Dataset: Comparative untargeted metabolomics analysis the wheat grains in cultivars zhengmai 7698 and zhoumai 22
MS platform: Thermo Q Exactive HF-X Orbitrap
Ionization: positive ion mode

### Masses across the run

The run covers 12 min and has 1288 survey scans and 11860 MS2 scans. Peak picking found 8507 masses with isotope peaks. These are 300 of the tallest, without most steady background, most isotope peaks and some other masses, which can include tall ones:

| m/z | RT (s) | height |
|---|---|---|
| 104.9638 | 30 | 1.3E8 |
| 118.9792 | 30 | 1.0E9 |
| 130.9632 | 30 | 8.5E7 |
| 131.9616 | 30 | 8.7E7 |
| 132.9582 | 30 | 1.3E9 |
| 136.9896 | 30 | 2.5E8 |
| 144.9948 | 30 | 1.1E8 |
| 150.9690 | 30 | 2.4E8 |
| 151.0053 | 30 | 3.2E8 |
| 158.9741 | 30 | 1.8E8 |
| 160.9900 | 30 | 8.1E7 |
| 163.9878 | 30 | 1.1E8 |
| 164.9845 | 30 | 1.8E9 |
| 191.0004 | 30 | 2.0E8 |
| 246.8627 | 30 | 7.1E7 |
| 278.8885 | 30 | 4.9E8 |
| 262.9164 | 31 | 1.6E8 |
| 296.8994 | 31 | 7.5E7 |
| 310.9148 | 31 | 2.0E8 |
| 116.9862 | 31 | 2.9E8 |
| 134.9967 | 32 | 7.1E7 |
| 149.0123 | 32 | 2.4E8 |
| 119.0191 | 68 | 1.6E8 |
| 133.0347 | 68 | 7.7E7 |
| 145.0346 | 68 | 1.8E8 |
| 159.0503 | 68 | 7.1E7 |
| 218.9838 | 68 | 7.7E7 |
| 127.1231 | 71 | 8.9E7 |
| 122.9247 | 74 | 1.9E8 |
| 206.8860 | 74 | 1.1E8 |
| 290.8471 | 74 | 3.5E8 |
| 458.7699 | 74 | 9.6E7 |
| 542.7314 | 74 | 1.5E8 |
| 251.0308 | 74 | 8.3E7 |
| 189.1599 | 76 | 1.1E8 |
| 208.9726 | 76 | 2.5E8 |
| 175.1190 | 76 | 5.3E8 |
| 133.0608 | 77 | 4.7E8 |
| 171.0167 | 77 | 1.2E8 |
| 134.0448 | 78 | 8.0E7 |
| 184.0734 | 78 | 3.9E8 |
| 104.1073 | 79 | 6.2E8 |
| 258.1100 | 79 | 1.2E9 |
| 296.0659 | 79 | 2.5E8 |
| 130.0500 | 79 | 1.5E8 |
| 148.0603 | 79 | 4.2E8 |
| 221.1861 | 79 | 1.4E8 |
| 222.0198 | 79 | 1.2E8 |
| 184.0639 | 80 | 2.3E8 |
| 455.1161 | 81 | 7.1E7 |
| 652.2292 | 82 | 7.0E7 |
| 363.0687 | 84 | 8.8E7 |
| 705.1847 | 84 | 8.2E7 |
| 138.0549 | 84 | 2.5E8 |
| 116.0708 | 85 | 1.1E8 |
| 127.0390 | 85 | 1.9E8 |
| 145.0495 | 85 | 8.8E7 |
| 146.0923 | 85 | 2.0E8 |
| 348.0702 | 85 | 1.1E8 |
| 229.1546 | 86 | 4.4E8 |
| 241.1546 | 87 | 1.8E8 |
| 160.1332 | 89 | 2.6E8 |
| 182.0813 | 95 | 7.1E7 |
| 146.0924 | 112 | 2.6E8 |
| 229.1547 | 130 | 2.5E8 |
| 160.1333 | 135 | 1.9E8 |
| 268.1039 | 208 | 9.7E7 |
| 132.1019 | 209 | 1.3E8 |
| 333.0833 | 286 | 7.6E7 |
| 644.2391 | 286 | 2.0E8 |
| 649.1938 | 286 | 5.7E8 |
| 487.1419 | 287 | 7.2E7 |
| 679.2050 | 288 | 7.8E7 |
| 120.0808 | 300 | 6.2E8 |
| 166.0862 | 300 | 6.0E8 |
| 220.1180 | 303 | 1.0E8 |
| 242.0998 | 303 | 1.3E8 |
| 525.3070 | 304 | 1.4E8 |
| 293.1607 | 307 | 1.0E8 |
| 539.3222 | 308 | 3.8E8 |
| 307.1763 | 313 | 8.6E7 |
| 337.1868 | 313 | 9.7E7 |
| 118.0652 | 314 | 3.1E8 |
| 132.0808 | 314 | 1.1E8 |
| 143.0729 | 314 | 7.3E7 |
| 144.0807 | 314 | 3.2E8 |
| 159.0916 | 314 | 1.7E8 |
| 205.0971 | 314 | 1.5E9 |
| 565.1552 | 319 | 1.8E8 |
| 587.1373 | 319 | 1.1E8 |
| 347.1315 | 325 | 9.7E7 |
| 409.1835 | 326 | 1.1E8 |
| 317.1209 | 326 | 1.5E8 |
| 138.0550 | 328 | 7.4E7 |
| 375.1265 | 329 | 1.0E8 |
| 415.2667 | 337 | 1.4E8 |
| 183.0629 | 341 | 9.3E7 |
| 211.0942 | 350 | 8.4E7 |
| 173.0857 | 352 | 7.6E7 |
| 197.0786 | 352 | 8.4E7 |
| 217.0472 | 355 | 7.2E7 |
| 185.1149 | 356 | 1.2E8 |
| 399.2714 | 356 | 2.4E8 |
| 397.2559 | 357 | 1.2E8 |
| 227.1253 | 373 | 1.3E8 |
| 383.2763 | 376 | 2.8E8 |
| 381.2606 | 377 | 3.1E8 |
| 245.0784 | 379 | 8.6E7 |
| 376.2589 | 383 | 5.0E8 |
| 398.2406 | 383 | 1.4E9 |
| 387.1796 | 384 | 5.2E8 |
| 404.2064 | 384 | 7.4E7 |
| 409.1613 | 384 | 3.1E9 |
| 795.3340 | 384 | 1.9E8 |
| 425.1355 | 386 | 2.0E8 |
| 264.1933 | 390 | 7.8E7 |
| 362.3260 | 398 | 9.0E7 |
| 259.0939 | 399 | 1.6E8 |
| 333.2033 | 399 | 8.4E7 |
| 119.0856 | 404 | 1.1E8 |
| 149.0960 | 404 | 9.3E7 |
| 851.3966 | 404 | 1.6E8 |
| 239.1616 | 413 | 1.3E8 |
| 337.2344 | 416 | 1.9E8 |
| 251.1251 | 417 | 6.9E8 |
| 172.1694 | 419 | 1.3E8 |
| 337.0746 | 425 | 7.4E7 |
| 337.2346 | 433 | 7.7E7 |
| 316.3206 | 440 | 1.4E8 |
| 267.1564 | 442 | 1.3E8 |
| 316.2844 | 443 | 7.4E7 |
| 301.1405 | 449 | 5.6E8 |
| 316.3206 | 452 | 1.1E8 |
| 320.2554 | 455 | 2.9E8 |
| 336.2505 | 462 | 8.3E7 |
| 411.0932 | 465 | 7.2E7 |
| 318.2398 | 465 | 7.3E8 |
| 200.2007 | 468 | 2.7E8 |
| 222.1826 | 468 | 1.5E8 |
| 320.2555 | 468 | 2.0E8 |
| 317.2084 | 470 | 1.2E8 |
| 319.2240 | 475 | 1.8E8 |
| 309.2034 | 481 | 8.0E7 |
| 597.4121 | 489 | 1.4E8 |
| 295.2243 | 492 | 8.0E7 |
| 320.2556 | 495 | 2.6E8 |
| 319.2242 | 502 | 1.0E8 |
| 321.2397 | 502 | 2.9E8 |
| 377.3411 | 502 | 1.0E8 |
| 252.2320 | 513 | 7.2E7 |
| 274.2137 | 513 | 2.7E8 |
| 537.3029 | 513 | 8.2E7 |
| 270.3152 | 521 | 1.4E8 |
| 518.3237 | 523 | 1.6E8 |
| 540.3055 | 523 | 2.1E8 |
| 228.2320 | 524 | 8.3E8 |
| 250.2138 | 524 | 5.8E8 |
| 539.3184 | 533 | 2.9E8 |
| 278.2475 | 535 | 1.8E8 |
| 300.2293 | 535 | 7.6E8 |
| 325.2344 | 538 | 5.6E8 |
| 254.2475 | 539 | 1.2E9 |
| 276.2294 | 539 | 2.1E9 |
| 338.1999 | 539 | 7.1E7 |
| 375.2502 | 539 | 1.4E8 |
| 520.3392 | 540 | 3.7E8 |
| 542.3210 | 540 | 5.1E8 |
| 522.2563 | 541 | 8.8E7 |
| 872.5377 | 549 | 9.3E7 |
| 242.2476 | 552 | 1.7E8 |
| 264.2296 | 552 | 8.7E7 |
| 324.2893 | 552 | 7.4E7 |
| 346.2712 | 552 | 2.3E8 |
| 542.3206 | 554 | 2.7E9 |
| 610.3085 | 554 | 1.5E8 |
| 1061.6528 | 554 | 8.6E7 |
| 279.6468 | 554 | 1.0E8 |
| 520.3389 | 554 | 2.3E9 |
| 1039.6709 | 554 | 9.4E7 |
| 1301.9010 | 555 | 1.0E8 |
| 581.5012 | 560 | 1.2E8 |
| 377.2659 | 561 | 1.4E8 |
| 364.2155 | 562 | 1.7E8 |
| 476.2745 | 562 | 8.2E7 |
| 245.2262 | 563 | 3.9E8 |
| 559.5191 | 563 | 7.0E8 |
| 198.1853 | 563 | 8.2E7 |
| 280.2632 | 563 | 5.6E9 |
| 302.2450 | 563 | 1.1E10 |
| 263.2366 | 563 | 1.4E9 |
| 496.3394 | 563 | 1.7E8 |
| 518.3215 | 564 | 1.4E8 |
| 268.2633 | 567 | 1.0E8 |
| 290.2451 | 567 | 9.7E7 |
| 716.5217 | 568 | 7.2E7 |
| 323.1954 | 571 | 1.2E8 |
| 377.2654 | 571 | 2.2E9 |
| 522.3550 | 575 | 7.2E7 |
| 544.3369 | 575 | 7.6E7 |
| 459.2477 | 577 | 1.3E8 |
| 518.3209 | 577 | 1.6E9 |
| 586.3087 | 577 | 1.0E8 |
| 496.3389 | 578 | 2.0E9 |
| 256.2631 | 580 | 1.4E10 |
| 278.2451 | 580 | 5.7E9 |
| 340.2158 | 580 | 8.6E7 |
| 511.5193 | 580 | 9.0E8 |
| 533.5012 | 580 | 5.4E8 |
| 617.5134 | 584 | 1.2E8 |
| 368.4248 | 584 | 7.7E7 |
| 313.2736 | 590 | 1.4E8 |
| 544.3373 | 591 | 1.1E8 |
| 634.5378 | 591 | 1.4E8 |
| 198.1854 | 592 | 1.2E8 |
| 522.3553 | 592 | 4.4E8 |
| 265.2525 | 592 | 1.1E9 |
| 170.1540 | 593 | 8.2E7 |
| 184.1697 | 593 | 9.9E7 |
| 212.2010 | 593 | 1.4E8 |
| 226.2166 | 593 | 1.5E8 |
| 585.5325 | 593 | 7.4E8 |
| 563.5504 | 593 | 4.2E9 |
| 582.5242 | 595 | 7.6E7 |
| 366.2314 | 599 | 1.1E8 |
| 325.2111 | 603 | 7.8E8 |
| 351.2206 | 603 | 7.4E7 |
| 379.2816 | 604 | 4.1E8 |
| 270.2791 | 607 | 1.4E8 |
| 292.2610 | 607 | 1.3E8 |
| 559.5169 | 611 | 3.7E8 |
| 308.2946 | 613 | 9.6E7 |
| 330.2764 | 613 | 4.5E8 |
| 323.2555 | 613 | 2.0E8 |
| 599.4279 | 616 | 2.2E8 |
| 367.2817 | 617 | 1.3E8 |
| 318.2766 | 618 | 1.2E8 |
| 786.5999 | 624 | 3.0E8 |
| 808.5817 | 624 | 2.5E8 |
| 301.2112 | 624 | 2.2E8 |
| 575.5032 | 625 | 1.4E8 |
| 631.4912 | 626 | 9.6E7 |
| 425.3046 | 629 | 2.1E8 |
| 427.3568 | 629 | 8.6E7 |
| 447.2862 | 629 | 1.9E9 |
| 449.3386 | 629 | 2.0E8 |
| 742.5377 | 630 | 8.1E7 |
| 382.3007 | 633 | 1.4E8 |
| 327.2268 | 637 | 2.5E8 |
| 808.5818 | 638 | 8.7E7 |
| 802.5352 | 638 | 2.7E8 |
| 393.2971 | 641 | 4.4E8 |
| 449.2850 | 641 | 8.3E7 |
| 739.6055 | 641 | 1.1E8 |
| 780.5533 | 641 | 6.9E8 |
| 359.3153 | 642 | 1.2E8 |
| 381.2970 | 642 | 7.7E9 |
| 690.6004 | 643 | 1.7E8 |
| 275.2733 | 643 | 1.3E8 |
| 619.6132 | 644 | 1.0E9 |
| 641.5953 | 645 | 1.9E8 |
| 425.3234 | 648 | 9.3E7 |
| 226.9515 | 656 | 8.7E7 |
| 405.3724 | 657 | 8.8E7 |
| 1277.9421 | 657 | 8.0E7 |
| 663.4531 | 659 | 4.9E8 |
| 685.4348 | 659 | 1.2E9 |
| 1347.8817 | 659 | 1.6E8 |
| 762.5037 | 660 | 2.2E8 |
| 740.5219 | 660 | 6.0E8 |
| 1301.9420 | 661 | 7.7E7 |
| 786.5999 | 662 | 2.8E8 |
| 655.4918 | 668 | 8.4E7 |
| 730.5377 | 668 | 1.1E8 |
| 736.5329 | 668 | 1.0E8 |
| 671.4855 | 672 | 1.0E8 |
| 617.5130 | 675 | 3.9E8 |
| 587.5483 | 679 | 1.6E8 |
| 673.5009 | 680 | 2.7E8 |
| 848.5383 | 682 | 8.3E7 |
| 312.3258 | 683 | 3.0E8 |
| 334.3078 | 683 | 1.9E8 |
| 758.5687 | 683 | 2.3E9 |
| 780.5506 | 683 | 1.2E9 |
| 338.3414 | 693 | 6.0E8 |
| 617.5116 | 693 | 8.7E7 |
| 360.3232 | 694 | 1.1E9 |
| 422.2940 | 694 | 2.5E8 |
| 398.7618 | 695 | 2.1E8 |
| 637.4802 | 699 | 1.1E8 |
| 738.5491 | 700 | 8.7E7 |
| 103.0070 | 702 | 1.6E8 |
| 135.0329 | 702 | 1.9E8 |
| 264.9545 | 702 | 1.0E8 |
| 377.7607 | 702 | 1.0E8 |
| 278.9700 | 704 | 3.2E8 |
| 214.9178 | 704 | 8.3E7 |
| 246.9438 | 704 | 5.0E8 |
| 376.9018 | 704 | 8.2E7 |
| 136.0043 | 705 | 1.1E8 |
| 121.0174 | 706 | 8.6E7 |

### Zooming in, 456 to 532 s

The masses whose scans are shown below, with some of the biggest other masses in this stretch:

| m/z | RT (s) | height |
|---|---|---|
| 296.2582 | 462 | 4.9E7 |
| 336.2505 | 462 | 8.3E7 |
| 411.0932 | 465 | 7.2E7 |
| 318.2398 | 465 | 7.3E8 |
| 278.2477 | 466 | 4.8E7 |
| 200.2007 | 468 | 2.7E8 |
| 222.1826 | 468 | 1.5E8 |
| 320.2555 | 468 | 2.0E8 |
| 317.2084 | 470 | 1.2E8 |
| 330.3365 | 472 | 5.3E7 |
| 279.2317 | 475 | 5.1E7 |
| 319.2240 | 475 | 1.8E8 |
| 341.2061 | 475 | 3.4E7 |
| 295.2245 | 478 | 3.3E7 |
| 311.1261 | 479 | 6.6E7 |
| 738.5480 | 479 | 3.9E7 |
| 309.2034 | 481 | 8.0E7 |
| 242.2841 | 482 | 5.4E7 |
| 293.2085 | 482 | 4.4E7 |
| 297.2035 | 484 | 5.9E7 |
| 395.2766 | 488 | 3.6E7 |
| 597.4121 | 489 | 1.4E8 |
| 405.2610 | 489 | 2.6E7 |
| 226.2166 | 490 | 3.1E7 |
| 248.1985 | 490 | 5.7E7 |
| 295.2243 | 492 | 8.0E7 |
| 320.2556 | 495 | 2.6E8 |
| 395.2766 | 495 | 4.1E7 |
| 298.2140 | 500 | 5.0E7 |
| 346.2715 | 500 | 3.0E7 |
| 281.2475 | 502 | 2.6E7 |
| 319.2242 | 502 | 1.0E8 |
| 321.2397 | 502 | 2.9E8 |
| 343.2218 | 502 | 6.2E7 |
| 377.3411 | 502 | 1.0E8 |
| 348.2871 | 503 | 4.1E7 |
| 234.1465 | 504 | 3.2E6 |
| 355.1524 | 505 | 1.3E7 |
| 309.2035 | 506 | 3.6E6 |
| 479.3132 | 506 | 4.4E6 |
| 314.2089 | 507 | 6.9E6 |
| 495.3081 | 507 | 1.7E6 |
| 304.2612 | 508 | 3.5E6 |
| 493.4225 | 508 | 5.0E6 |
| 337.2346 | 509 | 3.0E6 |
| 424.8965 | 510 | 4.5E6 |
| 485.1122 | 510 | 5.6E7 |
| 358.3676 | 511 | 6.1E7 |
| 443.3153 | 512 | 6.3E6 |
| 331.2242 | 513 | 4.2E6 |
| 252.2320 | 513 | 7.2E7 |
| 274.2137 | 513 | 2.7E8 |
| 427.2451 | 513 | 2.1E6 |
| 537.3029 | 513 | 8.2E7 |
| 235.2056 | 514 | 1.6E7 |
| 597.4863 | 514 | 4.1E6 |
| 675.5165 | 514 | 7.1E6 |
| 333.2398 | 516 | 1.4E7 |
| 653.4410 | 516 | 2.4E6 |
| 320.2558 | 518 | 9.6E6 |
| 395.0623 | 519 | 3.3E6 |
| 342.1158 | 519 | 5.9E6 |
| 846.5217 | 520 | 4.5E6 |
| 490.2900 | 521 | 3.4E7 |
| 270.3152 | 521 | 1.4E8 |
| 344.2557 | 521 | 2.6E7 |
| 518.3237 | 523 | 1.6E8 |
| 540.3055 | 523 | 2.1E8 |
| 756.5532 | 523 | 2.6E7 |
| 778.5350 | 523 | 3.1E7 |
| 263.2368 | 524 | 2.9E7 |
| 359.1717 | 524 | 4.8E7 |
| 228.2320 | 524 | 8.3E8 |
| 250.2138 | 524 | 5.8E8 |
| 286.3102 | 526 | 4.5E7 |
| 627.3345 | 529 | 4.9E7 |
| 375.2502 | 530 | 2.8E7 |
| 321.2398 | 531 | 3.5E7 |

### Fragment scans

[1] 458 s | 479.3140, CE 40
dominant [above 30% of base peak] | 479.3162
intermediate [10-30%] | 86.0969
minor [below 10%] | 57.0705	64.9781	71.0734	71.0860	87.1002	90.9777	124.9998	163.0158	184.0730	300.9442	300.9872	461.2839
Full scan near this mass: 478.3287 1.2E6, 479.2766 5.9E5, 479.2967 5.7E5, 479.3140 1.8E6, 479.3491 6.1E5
Fragments with one fitting formula: 86.0969 C5H12N+, 71.0860 C5H11+, 57.0705 C4H9+. No formula scored well. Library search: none. The spectrum may be mixed.

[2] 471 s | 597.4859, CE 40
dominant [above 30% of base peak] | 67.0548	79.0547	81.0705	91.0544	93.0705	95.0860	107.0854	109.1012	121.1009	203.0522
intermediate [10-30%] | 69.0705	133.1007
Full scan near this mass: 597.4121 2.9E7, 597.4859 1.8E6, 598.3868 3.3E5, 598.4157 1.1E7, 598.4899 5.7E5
Best ion formula, uncertain: C39H65O4+. The spectrum may be mixed.
Annotated peaks:
- m/z 67.0548 C5H7+
- m/z 69.0705 C5H9+
- m/z 79.0547 C6H7+
- m/z 81.0705 C6H9+
- m/z 91.0544 C7H7+
- m/z 93.0705 C7H9+
- m/z 95.0860 C7H11+
- m/z 107.0854 C8H11+
- m/z 109.1012 C8H13+
- m/z 121.1009 C9H13+
- m/z 133.1007 C10H13+

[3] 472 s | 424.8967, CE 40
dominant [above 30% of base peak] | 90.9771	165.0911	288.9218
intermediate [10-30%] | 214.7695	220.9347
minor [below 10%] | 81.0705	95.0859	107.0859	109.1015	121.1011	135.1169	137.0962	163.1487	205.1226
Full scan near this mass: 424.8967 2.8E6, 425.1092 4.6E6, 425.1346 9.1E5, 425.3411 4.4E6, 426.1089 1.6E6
Fragments with one fitting formula: 163.1487 C12H19+, 109.1015 C8H13+, 107.0859 C8H11+, 95.0859 C7H11+, 81.0705 C6H9+. No formula scored well. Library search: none. The spectrum may be mixed.

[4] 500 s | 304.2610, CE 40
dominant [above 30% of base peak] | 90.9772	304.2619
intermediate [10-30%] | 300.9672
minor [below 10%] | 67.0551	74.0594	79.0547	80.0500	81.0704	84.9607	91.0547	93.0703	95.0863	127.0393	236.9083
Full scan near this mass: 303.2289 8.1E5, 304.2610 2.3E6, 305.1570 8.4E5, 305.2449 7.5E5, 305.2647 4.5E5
Fragments with one fitting formula: 95.0863 C7H11+, 93.0703 C7H9+, 91.0547 C7H7+, 81.0704 C6H9+, 80.0500 C5H6N+, 79.0547 C6H7+, 67.0551 C5H7+. Commonly read as 91.0547 (benzyl or tropylium), though other structures fit. No formula scored well. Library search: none.

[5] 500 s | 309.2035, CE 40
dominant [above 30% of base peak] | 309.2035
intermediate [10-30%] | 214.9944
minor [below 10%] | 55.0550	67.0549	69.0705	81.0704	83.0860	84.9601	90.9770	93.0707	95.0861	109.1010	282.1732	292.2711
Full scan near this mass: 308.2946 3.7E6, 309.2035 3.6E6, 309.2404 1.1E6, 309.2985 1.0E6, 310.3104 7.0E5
C16H30NaO4+; most likely C16H30O4 as [M+Na]+. No structure assigned. A better scan would help confirm this. Estimated probability 0.72.
Annotated peaks:
- m/z 55.0550 C4H7+
- m/z 67.0549 C5H7+
- m/z 69.0705 C5H9+
- m/z 81.0704 C6H9+
- m/z 83.0860 C6H11+
- m/z 93.0707 C7H9+
- m/z 95.0861 C7H11+
- m/z 109.1010 C8H13+
- m/z 309.2035 C16H30NaO4+ precursor

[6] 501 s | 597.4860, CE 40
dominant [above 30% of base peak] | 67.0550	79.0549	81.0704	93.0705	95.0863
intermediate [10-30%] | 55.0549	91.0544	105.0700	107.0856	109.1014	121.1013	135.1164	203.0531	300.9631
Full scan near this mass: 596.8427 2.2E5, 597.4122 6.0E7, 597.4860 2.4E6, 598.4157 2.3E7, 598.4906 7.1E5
Best ion formula, uncertain: C39H65O4+. The spectrum may be mixed.
Annotated peaks:
- m/z 55.0549 C4H7+
- m/z 67.0550 C5H7+
- m/z 79.0549 C6H7+
- m/z 81.0704 C6H9+
- m/z 91.0544 C7H7+
- m/z 93.0705 C7H9+
- m/z 95.0863 C7H11+
- m/z 105.0700 C8H9+
- m/z 107.0856 C8H11+
- m/z 109.1014 C8H13+
- m/z 121.1013 C9H13+
- m/z 135.1164 C10H15+

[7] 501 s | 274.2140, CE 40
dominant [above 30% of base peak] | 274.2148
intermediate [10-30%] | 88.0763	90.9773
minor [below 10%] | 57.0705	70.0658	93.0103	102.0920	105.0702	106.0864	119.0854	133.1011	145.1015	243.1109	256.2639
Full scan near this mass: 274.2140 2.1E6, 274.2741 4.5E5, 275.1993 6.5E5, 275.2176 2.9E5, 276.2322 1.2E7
Composition C16H29NNaO+; not identified further. This ion alone may not settle the call.

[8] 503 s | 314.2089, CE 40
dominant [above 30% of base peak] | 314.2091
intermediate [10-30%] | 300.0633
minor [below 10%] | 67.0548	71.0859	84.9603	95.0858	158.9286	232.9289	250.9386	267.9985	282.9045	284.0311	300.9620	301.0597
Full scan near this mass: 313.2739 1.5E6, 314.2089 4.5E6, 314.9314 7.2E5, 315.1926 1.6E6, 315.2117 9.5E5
Fragments with one fitting formula: 95.0858 C7H11+, 71.0859 C5H11+, 67.0548 C5H7+. No formula scored well. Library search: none.

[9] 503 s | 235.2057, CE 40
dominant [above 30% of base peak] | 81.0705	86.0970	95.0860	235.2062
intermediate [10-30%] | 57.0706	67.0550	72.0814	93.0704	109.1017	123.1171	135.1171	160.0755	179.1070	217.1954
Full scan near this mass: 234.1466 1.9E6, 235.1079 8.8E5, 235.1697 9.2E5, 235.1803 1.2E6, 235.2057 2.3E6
Fragments with one fitting formula: 135.1171 C10H15+, 123.1171 C9H15+, 109.1017 C8H13+, 95.0860 C7H11+, 93.0704 C7H9+, 81.0705 C6H9+, 67.0550 C5H7+, 57.0706 C4H9+. No formula scored well. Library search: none. The spectrum may be mixed.

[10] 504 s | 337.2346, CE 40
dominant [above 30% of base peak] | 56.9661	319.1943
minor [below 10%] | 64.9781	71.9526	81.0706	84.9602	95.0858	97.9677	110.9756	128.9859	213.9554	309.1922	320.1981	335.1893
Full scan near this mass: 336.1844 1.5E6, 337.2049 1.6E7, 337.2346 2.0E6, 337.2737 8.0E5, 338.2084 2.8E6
Best ion formula, uncertain: C18H34NaO4+. The call may need more than this one scan. The spectrum may be mixed.

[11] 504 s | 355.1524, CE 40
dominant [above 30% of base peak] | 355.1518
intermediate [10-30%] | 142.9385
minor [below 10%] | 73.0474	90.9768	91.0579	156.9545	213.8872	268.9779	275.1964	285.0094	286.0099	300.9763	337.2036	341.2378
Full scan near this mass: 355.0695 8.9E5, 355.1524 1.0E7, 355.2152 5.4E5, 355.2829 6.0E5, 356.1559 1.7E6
Likely siloxane background ion. Estimated probability 0.95.

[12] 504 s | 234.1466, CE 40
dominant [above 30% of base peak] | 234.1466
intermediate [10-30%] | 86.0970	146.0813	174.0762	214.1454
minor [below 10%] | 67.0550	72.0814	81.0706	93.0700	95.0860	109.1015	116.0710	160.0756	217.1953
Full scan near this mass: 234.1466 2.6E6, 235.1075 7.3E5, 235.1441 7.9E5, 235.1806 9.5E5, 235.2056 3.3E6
Fragments with one fitting formula: 146.0813 C6H12NO3+, 116.0710 C5H10NO2+, 109.1015 C8H13+, 95.0860 C7H11+, 93.0700 C7H9+, 86.0970 C5H12N+, 81.0706 C6H9+, 72.0814 C4H10N+, 67.0550 C5H7+. Commonly read as 86.0970 (leucine or isoleucine immonium), though other structures fit. No formula scored well. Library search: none.

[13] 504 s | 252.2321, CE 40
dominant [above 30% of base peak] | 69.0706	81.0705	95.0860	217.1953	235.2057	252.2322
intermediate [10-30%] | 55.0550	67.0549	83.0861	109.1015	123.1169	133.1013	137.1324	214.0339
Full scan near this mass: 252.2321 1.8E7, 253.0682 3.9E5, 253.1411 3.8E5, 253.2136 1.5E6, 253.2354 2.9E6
A weak lead: FA 16:2 amide, C16H29NO, [M+H]+. Estimated probability 0.54.
Annotated peaks:
- m/z 55.0550 C4H7+
- m/z 67.0549 C5H7+
- m/z 69.0706 C5H9+
- m/z 81.0705 C6H9+
- m/z 83.0861 C6H11+
- m/z 95.0860 C7H11+
- m/z 109.1015 C8H13+
- m/z 123.1169 C9H15+
- m/z 133.1013 C10H13+
- m/z 137.1324 C10H17+
- m/z 217.1953 C16H25+ loss of H2O + NH3
- m/z 235.2057 C16H27O+ loss of NH3
- m/z 252.2322 C16H30NO+ precursor

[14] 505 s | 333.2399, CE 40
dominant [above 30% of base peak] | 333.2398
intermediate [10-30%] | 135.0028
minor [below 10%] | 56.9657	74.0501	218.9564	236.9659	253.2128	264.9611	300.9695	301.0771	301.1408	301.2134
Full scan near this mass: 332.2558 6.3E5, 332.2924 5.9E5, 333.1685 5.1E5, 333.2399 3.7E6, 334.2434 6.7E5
Composition C19H34NaO3+; not identified further. This ion alone may not settle the call.

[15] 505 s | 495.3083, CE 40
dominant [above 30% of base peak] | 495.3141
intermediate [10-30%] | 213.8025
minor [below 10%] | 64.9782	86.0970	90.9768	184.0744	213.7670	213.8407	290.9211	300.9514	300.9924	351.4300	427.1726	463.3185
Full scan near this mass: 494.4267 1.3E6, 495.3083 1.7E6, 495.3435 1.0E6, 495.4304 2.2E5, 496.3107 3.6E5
Fragments with one fitting formula: 86.0970 C5H12N+. No formula scored well. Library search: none.

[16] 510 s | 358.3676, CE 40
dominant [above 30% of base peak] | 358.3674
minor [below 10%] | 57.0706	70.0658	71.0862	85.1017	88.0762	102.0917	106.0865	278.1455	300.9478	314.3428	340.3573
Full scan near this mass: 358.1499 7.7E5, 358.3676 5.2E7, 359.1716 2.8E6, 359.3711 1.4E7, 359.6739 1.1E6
Composition C22H48NO2+; not identified further. Estimated probability 1.00.
Annotated peaks:
- m/z 57.0706 C4H9+
- m/z 71.0862 C5H11+
- m/z 85.1017 C6H13+
- m/z 314.3428 C20H44NO+ loss of C2H4O
- m/z 340.3573 C22H46NO+ loss of H2O
- m/z 358.3674 C22H48NO2+ precursor

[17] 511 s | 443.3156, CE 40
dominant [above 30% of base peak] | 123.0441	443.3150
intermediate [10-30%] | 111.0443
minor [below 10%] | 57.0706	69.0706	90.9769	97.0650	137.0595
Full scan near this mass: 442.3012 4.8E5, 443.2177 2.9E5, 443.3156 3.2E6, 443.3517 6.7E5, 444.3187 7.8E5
C28H43O4+; most likely C28H42O4 as [M+H]+. No structure assigned. Estimated probability 0.96. Likely class: Phenols.
Structure candidates for C28H42O4 [M+H]+, most likely first:
- 5-[16-(3,5-dihydroxyphenyl)hexadecyl]benzene-1,3-diol, Oc1cc(O)cc(CCCCCCCCCCCCCCCCc2cc(O)cc(O)c2)c1 (in silico) 0.13
- 2-[16-(2,5-dihydroxyphenyl)hexadecyl]benzene-1,4-diol, Oc1ccc(O)c(CCCCCCCCCCCCCCCCc2cc(O)ccc2O)c1 0.04
- none of these 0.83
Annotated peaks:
- m/z 111.0443 C6H7O2+
- m/z 123.0441 C7H7O2+
- m/z 443.3150 C28H43O4+ precursor

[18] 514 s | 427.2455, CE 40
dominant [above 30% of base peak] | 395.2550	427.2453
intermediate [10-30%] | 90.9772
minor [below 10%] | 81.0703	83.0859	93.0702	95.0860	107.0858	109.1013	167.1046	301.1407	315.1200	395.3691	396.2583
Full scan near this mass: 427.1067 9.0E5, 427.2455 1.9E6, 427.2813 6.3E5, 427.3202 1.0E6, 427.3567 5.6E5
Best ion formula, uncertain: C24H36NaO5+. The spectrum may be mixed.

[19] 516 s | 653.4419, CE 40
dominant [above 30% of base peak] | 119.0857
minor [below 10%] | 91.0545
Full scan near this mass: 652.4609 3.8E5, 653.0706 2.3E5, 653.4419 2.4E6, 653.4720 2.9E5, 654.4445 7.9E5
Fragments with one fitting formula: 119.0857 C9H11+, 91.0545 C7H7+. No formula scored well. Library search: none.

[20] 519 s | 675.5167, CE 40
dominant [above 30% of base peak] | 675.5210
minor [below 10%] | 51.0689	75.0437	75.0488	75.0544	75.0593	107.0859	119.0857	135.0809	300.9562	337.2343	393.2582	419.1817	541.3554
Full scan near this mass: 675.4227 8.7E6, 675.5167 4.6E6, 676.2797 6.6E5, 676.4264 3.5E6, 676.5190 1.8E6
Fragments with one fitting formula: 135.0809 C9H11O+, 119.0857 C9H11+, 107.0859 C8H11+, 75.0437 C3H7O2+. No formula scored well. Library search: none. The spectrum may be mixed.

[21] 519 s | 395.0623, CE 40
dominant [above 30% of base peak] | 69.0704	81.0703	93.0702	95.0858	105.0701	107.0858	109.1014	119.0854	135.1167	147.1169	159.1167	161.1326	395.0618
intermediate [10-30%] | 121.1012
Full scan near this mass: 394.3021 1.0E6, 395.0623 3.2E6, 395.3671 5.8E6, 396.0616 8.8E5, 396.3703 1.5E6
Fragments with one fitting formula: 161.1326 C12H17+, 159.1167 C12H15+, 147.1169 C11H15+, 135.1167 C10H15+, 121.1012 C9H13+, 119.0854 C9H11+, 109.1014 C8H13+, 107.0858 C8H11+, 105.0701 C8H9+, 95.0858 C7H11+, 93.0702 C7H9+, 81.0703 C6H9+, 69.0704 C5H9+. Tentative formulas, best first: C22H20BrO2+, score 0.20; C18H19O6S2+, score 0.10. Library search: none. The spectrum may be mixed.

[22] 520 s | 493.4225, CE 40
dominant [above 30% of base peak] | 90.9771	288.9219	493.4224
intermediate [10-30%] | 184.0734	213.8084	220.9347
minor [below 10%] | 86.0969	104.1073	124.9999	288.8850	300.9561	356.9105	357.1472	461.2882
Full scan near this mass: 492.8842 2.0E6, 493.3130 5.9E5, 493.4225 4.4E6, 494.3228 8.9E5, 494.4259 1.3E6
Fragments with one fitting formula: 104.1073 C5H14NO+, 86.0969 C5H12N+. No formula scored well. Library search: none.

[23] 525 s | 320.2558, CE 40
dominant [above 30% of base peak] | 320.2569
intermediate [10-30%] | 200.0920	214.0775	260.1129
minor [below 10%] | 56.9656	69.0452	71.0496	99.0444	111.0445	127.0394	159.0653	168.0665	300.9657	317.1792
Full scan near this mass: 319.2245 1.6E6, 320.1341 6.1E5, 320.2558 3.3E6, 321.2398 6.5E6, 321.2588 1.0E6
Fragments with one fitting formula: 111.0445 C6H7O2+, 99.0444 C5H7O2+, 71.0496 C4H7O+, 69.0452 C3H5N2+. No formula scored well. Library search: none.

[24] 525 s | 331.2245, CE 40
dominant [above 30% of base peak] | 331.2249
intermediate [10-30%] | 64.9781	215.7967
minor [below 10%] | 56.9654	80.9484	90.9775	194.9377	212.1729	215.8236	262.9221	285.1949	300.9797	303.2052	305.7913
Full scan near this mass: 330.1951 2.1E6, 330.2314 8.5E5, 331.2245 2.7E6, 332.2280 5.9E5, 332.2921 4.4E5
Composition C19H32NaO3+; not identified further. This ion alone may not settle the call.

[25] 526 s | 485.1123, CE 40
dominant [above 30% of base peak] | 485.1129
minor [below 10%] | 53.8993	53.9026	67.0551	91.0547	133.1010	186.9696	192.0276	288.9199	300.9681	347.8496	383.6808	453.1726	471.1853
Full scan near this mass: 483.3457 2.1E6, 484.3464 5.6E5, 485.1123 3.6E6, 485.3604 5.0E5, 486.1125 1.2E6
Fragments with one fitting formula: 133.1010 C10H13+, 91.0547 C7H7+, 67.0551 C5H7+. Commonly read as 91.0547 (benzyl or tropylium), though other structures fit. No formula scored well. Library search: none.

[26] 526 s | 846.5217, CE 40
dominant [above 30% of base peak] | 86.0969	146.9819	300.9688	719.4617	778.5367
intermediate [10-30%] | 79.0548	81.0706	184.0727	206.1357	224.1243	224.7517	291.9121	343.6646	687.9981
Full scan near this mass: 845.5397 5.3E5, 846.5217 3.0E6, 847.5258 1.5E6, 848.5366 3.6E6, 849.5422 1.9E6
Fragments with one fitting formula: 86.0969 C5H12N+, 81.0706 C6H9+, 79.0548 C6H7+. No formula scored well. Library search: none.

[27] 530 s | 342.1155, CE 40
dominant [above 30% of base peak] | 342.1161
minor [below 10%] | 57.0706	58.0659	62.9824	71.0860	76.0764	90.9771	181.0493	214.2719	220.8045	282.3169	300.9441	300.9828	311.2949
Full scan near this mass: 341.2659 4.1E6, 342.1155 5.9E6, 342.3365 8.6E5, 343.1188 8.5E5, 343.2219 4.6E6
Fragments with one fitting formula: 76.0764 C3H10NO+, 71.0860 C5H11+, 58.0659 C3H8N+, 57.0706 C4H9+. No formula scored well. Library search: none.

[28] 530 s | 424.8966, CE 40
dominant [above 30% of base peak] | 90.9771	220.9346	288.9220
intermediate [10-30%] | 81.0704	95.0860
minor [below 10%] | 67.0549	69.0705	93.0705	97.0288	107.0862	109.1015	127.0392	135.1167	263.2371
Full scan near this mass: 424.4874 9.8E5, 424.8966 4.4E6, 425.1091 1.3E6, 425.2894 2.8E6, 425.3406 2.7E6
Fragments with one fitting formula: 135.1167 C10H15+, 127.0392 C6H7O3+, 109.1015 C8H13+, 107.0862 C8H11+, 97.0288 C5H5O2+, 95.0860 C7H11+, 93.0705 C7H9+, 81.0704 C6H9+, 69.0705 C5H9+, 67.0549 C5H7+. No formula scored well. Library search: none. The spectrum may be mixed.

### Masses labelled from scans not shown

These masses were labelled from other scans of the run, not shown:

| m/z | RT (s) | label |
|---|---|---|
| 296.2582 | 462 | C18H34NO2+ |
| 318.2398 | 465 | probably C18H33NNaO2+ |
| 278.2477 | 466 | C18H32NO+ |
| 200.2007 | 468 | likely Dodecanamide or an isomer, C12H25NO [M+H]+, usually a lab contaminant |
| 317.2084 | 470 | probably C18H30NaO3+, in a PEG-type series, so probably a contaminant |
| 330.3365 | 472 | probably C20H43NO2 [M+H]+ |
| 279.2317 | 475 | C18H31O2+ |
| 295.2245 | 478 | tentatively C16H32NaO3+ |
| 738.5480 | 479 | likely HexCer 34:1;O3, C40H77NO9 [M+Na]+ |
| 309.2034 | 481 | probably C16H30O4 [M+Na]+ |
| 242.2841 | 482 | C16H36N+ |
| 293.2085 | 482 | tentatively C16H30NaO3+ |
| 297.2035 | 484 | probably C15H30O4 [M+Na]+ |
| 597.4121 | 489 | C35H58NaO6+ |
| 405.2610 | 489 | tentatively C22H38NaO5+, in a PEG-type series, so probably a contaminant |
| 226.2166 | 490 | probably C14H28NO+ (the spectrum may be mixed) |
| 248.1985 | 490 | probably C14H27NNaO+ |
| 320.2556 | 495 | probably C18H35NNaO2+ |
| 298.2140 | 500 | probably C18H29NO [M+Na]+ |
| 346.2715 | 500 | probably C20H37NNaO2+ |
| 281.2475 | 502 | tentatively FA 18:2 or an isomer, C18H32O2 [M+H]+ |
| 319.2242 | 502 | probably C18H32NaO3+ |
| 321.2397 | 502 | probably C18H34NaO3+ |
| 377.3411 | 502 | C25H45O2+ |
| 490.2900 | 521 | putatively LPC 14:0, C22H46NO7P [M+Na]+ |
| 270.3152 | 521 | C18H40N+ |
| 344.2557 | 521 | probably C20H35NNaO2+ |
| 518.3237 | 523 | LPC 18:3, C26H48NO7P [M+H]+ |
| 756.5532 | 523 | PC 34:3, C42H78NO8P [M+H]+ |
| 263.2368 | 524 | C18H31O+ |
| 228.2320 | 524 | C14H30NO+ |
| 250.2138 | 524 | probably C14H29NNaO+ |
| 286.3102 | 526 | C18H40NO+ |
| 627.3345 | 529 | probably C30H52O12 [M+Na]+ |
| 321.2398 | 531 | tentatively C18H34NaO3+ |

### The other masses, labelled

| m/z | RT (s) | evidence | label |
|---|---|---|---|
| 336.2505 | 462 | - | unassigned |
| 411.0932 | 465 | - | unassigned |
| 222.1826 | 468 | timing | probably [M+Na]+ of the molecule that gives 200.2007 (likely Dodecanamide or an isomer), usually a lab contaminant |
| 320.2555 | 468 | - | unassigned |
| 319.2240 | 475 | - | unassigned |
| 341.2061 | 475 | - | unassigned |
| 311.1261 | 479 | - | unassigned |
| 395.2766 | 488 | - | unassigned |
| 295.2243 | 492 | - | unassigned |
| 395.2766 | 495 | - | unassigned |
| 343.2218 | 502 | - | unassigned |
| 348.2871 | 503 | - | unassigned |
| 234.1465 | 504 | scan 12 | unassigned |
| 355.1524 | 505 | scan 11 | probably a siloxane background ion |
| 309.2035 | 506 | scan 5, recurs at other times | probably C16H30O4 [M+Na]+ (perhaps background, or a peak's tail) |
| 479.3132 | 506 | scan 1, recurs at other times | unassigned (perhaps background, or a peak's tail) |
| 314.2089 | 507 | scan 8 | unassigned |
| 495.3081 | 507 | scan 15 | unassigned |
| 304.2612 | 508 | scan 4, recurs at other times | unassigned (perhaps background, or a peak's tail) |
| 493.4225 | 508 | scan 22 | unassigned |
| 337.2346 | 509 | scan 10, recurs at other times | tentatively C18H34NaO4+ (the spectrum may be mixed) (perhaps background, or a peak's tail) |
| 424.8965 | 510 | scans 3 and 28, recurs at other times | unassigned (perhaps background, or a peak's tail) |
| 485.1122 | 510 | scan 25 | unassigned |
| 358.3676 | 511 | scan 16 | C22H48NO2+ |
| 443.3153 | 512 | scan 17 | probably C28H42O4 [M+H]+ |
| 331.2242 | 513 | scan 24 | probably C19H32NaO3+ |
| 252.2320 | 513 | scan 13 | tentatively FA 16:2 amide, C16H29NO [M+H]+ |
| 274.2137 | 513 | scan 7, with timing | probably [M+Na]+ of the molecule that gives 252.2320 (tentatively FA 16:2 amide) |
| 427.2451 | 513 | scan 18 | tentatively C24H36NaO5+ (the spectrum may be mixed) |
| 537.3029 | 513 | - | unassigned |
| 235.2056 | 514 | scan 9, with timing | probably [M+H-NH3]+ of the molecule that gives 252.2320 (tentatively FA 16:2 amide) |
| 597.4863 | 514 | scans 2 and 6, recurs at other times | tentatively C39H65O4+ (the spectrum may be mixed) (perhaps background, or a peak's tail) |
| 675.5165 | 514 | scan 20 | unassigned |
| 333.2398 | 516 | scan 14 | probably C19H34NaO3+ |
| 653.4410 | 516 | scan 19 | unassigned |
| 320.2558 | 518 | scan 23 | unassigned |
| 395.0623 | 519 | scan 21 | unassigned |
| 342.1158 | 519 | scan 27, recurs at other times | unassigned (perhaps background, or a peak's tail) |
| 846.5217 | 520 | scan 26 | unassigned |
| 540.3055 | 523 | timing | probably [M+Na]+ of the molecule that gives 518.3237 (LPC 18:3) |
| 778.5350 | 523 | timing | probably [M+Na]+ of the molecule that gives 756.5532 (PC 34:3) |
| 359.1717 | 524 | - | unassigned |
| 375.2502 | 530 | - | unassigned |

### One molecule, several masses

- At 468 s, 2 masses probably come from one molecule, likely Dodecanamide or an isomer (C12H25NO), usually a lab contaminant: 200.2007 [M+H]+ and 222.1826 [M+Na]+.
- At 513 s, 3 masses probably come from one molecule, tentatively FA 16:2 amide (C16H29NO): 252.2320 [M+H]+, 274.2137 [M+Na]+ and 235.2056 [M+H-NH3]+.
- At 523 s, 2 masses probably come from one molecule, LPC 18:3 (C26H48NO7P): 518.3237 [M+H]+ and 540.3055 [M+Na]+.
- At 523 s, 2 masses probably come from one molecule, PC 34:3 (C42H78NO8P): 756.5532 [M+H]+ and 778.5350 [M+Na]+.